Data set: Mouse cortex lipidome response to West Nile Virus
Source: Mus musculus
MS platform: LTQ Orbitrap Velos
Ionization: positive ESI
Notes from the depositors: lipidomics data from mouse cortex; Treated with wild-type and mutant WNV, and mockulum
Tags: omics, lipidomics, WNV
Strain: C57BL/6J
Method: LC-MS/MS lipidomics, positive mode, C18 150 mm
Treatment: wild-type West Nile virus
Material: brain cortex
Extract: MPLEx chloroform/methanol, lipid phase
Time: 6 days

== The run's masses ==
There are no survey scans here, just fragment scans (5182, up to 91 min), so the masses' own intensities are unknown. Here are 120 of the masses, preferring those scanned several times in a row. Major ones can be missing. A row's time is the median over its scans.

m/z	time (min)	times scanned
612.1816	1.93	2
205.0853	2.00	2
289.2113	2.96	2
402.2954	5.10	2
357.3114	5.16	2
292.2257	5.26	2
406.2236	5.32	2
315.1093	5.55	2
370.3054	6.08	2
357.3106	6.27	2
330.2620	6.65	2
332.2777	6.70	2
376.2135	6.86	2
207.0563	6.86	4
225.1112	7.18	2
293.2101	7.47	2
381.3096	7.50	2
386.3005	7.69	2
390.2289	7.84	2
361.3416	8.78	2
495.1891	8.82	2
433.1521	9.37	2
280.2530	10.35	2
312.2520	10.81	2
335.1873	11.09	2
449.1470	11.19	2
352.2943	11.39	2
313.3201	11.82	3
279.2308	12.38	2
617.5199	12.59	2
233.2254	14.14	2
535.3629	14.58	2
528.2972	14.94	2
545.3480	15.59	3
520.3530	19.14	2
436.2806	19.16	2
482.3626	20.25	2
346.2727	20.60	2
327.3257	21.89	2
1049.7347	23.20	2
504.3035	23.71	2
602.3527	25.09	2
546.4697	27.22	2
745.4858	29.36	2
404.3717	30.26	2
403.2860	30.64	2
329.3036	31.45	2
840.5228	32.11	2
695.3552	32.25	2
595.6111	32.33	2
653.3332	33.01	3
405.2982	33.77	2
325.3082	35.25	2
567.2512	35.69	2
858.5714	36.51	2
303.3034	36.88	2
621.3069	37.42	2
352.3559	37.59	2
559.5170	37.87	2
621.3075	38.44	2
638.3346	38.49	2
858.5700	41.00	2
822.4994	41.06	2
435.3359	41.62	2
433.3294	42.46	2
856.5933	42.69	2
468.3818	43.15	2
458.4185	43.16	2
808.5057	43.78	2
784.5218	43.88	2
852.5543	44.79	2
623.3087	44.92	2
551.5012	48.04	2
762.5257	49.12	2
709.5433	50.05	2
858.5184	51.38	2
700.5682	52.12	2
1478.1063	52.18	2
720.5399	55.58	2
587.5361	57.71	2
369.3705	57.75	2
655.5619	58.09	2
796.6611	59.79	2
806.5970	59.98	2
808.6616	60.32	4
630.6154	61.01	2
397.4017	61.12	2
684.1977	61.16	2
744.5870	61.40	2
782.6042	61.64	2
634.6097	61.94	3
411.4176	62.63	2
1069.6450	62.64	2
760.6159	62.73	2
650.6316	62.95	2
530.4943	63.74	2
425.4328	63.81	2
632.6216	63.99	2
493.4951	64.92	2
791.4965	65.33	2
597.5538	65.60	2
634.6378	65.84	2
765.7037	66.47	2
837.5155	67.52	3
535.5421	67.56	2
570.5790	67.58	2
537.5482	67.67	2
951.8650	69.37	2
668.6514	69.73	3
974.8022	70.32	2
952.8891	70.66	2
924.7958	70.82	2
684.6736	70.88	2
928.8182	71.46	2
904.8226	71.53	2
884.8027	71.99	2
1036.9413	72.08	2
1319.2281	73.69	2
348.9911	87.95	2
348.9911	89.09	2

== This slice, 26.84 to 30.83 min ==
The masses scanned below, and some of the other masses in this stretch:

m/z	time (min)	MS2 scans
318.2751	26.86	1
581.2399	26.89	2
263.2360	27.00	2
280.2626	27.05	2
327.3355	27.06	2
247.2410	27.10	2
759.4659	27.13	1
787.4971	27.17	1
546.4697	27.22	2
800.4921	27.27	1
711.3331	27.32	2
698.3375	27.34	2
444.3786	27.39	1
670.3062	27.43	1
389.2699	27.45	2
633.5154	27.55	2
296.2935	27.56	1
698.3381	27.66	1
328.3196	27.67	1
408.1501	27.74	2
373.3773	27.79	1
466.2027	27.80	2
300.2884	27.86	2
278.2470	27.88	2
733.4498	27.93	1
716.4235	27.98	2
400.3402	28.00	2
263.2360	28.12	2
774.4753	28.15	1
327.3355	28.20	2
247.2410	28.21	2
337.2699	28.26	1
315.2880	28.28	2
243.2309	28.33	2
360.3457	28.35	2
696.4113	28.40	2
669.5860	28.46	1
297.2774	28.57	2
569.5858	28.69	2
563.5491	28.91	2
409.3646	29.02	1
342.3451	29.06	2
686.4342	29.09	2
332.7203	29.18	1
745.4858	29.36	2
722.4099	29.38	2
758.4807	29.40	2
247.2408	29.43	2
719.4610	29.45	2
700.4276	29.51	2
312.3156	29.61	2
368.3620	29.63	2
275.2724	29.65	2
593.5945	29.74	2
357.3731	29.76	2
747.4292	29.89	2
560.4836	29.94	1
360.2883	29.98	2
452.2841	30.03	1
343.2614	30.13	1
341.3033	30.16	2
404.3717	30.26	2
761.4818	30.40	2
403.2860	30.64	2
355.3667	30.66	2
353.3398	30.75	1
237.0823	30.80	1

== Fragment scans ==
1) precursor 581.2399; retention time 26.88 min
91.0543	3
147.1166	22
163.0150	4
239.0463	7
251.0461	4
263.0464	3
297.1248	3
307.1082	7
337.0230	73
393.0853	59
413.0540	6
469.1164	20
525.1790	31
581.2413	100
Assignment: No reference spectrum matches. Formula: undetermined. Losses from the precursor: C4H8 to 525.1790. Fragments with one fitting formula: 147.1166 C11H15+.

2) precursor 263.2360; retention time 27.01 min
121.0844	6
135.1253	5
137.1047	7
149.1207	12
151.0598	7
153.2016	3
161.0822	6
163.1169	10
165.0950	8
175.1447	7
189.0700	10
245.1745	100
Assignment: Ion formula C18H31O+; adduct and structure open. A better scan would help confirm this. Much of the strong signal is not assigned to this ion.

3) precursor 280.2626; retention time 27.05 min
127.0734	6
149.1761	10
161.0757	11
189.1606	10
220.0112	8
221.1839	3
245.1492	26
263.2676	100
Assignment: Ion formula C18H34NO+; adduct and structure open. A better scan would help confirm this. Much of the strong signal is not assigned to this ion.

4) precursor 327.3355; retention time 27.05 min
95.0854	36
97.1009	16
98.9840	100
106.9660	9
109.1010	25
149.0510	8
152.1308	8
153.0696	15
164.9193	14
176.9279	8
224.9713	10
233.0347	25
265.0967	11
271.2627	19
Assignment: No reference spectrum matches. Formula: undetermined. Fragments with one fitting formula: 109.1010 C8H13+, 97.1009 C7H13+, 95.0854 C7H11+.

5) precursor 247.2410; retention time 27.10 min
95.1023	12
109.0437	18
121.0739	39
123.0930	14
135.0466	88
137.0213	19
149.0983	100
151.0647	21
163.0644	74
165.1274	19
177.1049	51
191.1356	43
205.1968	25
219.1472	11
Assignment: Ion formula C18H31+; adduct and structure open. A better scan would help confirm this. Much of the strong signal is not assigned to this ion.

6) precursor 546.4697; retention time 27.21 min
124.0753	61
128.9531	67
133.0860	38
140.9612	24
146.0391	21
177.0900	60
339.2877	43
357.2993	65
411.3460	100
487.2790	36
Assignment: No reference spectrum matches. Formula: undetermined. Fragments with one fitting formula: 133.0860 C6H13O3+, 124.0753 C7H10NO+.

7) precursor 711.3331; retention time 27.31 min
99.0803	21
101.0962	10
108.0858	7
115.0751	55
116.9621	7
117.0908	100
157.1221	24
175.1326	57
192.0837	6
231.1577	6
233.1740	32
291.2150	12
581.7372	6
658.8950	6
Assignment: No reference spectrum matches. Ranked ion formulas (unconfirmed): C39H51O12+ 0.55. Top candidate: [M+H]+ of C39H50O12. If C39H51O12+: peaks explained: 291.2150 C15H31O5+, 233.1740 C12H25O4+, 231.1577 C12H23O4+, 175.1326 C9H19O3+, 157.1221 C9H17O2+, 117.0908 C6H13O2+, 115.0751 C6H11O2+, 101.0962 C6H13O+, 99.0803 C6H11O+.

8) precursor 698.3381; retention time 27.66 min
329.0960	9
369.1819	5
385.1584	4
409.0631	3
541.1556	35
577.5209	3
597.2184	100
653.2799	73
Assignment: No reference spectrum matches. Ranked ion formulas (unconfirmed): C38H49N3NaO8+ 0.11. Losses from the precursor: C2H7N to 653.2799.

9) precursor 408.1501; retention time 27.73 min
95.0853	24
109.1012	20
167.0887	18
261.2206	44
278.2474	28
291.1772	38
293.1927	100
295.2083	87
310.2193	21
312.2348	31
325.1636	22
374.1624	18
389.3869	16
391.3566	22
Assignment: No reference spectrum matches. Formula: undetermined. Losses from the precursor: H2S to 374.1624. Fragments with one fitting formula: 109.1012 C8H13+, 95.0853 C7H11+.

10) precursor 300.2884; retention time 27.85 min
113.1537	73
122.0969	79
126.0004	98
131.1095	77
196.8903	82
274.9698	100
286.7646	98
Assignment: Ion formula C18H38NO2+; adduct and structure open.

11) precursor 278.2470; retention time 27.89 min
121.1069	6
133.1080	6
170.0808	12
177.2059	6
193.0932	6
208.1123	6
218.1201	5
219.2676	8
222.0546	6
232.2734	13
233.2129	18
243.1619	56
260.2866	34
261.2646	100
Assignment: Ion formula C18H32NO+; adduct and structure open. A better scan would help confirm this. Much of the strong signal is not assigned to this ion.

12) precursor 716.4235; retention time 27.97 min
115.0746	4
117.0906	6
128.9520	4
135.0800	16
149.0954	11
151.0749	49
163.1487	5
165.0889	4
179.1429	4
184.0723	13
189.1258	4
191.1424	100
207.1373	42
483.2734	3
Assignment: Tentative composition C42H58N3O7+.
Peak formulas, by exact mass:
- 207.1373 C13H19O2+
- 191.1424 C13H19O+
- 179.1429 C12H19O+
- 163.1487 C12H19+
- 151.0749 C9H11O2+
- 149.0954 C10H13O+
- 135.0800 C9H11O+
- 117.0906 C6H13O2+
Structure candidates for C42H57N3O7 [M+H]+, most likely first:
- Cc1cc(C(C)(C)C)c(O)c(C)c1Cn1c(=O)n(Cc2c(C)cc(C(C)(C)C)c(O)c2C)c(=O)n(Cc2c(C)c(O)c(C(C)(C)C)c(O)c2C)c1=O (in silico): 16%
- none of these: 84%

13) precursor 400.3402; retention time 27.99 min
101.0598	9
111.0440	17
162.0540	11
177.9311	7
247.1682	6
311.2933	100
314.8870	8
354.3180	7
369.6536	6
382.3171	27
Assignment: Tentative composition C23H46NO4+.
Peak formulas, by exact mass:
- 311.2933 C20H39O2+ (C3H7NO2 lost)
- 111.0440 C6H7O2+
- 101.0598 C5H9O2+

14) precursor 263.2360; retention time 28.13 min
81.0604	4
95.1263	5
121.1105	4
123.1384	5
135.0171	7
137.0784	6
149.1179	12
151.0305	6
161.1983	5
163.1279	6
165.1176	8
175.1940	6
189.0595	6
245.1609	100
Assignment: Ion formula C18H31O+; adduct and structure open. A better scan would help confirm this. Much of the strong signal is not assigned to this ion.

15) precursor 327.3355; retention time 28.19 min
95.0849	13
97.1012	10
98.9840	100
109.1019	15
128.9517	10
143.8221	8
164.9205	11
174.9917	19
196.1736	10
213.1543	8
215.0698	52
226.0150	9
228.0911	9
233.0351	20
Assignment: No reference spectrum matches. Formula: undetermined. Fragments with one fitting formula: 97.1012 C7H13+, 95.0849 C7H11+.

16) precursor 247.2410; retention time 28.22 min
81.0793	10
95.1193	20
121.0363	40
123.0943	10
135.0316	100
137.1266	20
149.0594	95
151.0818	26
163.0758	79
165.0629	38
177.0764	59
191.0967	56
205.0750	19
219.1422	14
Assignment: Ion formula C18H31+; adduct and structure open. A better scan would help confirm this. Much of the strong signal is not assigned to this ion.

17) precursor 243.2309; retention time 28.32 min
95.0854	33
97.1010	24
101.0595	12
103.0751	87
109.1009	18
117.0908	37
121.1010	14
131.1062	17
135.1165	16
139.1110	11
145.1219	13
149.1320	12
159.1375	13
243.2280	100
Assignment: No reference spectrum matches. Ranked ion formulas (unconfirmed): C15H31O2+ 0.63. Top candidate: [M+H]+ of C15H30O2. If C15H31O2+: fragments: 159.1375 C9H19O2+, 145.1219 C8H17O2+, 131.1062 C7H15O2+, 121.1010 C9H13+, 117.0908 C6H13O2+, 109.1009 C8H13+, 103.0751 C5H11O2+, 101.0595 C5H9O2+, 97.1010 C7H13+, 95.0854 C7H11+.

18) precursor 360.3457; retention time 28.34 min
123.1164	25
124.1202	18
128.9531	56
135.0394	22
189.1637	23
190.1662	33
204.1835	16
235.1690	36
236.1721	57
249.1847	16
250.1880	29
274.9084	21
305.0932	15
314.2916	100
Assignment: Tentative composition C21H46NO3+. A better scan would help confirm this.

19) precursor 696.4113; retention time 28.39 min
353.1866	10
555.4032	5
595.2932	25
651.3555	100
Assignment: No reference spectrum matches. Ranked ion formulas (unconfirmed): C37H62NO9S+ 0.14. Losses from the precursor: C2H7N to 651.3555.

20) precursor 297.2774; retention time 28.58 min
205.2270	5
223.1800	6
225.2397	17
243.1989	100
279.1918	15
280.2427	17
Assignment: Tentative composition C19H37O2+. A better scan would help confirm this. Much of the strong signal is not assigned to this ion.

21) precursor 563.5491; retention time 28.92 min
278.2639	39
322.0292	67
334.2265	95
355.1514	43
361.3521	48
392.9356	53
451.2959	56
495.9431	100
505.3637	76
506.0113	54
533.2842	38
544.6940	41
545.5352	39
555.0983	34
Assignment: Tentative composition C36H71N2O2+. Another ion of the same compound would help confirm this.

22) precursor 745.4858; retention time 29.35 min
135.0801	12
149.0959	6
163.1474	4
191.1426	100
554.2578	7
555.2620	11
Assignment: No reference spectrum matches. Ranked ion formulas (unconfirmed): C43H69O10+ 0.37. Fragments with one fitting formula: 149.0959 C10H13O+, 135.0801 C9H11O+.

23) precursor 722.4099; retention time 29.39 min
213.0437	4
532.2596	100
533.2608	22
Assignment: Tentatively Antioxidant TH-1790, Cc1cc(C(C)(C)C)c(O)c(C)c1Cn1c(=O)n(Cc2c(C)cc(C(C)(C)C)c(O)c2C)c(=O)n(Cc2c(C)cc(C(C)(C)C)c(O)c2C)c1=O (C42H57N3O6, [M+Na]+). Likely class: Benzene and substituted derivatives. A better scan would help confirm this.
Peak formulas, by exact mass:
- 532.2596 C34H37NaO4+•
Structure candidates for C42H57N3O6 [M+Na]+, most likely first:
- Antioxidant TH-1790, Cc1cc(C(C)(C)C)c(O)c(C)c1Cn1c(=O)n(Cc2c(C)cc(C(C)(C)C)c(O)c2C)c(=O)n(Cc2c(C)cc(C(C)(C)C)c(O)c2C)c1=O: 53%
- CCc1cc(Cn2c(=O)n(Cc3cc(CC)c(O)c(C(C)(C)C)c3)c(=O)n(Cc3cc(CC)c(O)c(C(C)(C)C)c3)c2=O)cc(C(C)(C)C)c1O: 3%
- CC(C)c1cc(Cn2c(=O)n(Cc3cc(C(C)C)c(O)c(C(C)C)c3)c(=O)n(Cc3cc(C(C)C)c(O)c(C(C)C)c3)c2=O)cc(C(C)C)c1O: 3%
- none of these: 41%

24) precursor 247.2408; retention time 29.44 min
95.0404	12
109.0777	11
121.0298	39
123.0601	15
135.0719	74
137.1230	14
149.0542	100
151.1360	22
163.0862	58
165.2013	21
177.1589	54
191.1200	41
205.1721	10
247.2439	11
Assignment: Ion formula C18H31+; adduct and structure open. A better scan would help confirm this. Much of the strong signal is not assigned to this ion.

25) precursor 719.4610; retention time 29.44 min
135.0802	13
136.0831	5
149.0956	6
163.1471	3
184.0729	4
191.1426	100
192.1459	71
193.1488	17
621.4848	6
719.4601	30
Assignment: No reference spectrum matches. Formula: undetermined. Fragments with one fitting formula: 149.0956 C10H13O+, 135.0802 C9H11O+.

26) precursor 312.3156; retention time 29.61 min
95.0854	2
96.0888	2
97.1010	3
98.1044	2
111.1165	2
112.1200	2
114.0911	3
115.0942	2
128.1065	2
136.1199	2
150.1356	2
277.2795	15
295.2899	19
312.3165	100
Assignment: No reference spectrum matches. Formula: undetermined. Losses from the precursor: NH3 to 295.2899, H2O + NH3 to 277.2795. Fragments with one fitting formula: 111.1165 C8H15+, 97.1010 C7H13+, 95.0854 C7H11+.

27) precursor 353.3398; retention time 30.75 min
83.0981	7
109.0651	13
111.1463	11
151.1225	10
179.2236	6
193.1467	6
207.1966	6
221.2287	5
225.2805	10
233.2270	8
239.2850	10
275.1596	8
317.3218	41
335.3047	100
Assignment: Tentative composition C23H45O2+. A better scan would help confirm this.

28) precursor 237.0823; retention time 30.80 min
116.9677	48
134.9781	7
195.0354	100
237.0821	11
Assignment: Likely inorganic or metal-containing ion.

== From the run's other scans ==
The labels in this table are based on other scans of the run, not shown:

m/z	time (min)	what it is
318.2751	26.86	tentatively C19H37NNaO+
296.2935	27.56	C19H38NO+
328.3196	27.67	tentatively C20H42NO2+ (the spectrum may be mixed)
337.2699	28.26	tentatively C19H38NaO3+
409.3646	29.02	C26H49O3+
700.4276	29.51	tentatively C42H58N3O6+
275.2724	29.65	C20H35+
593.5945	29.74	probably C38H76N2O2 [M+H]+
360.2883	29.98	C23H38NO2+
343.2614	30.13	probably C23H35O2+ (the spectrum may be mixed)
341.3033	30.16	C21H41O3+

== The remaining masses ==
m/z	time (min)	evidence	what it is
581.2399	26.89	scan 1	unlabelled
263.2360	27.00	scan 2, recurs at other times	probably C18H31O+ (the spectrum may be mixed) (perhaps background, or a peak's tail)
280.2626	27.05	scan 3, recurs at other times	probably C18H34NO+ (the spectrum may be mixed) (perhaps background, or a peak's tail)
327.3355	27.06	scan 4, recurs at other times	unlabelled (perhaps background, or a peak's tail)
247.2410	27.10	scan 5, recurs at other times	probably C18H31+ (the spectrum may be mixed) (perhaps background, or a peak's tail)
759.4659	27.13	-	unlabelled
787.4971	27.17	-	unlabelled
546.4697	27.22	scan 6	unlabelled
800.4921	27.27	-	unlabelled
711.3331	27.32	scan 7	unlabelled
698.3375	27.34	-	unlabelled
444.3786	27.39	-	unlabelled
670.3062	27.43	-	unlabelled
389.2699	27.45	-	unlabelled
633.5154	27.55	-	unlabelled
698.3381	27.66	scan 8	unlabelled
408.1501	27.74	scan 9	unlabelled
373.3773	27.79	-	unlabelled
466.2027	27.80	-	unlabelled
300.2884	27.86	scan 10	probably C18H38NO2+
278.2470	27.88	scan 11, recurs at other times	probably C18H32NO+ (the spectrum may be mixed) (perhaps background, or a peak's tail)
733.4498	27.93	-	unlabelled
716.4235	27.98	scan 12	tentatively C42H58N3O7+
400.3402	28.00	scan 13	tentatively C23H46NO4+
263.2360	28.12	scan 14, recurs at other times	probably C18H31O+ (the spectrum may be mixed) (perhaps background, or a peak's tail)
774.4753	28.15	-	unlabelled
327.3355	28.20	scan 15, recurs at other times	unlabelled (perhaps background, or a peak's tail)
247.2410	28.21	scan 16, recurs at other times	probably C18H31+ (the spectrum may be mixed) (perhaps background, or a peak's tail)
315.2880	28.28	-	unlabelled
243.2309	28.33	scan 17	unlabelled
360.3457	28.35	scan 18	tentatively C21H46NO3+
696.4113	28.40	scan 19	unlabelled
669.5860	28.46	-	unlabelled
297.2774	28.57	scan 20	tentatively C19H37O2+ (the spectrum may be mixed)
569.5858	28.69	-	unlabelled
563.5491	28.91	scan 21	tentatively C36H71N2O2+
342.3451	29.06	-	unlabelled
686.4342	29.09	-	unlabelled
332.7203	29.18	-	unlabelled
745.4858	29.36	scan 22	unlabelled
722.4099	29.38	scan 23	tentatively Antioxidant TH-1790, C42H57N3O6 [M+Na]+, usually a lab contaminant
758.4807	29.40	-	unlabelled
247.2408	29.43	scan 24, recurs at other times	probably C18H31+ (the spectrum may be mixed) (perhaps background, or a peak's tail)
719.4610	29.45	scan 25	unlabelled
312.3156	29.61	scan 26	unlabelled
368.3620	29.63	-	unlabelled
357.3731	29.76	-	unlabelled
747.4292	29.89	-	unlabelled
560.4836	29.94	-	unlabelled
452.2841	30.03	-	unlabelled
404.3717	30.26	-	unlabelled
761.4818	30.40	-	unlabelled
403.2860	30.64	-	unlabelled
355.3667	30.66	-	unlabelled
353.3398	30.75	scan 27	tentatively C23H45O2+
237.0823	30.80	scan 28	probably an inorganic or metal-containing ion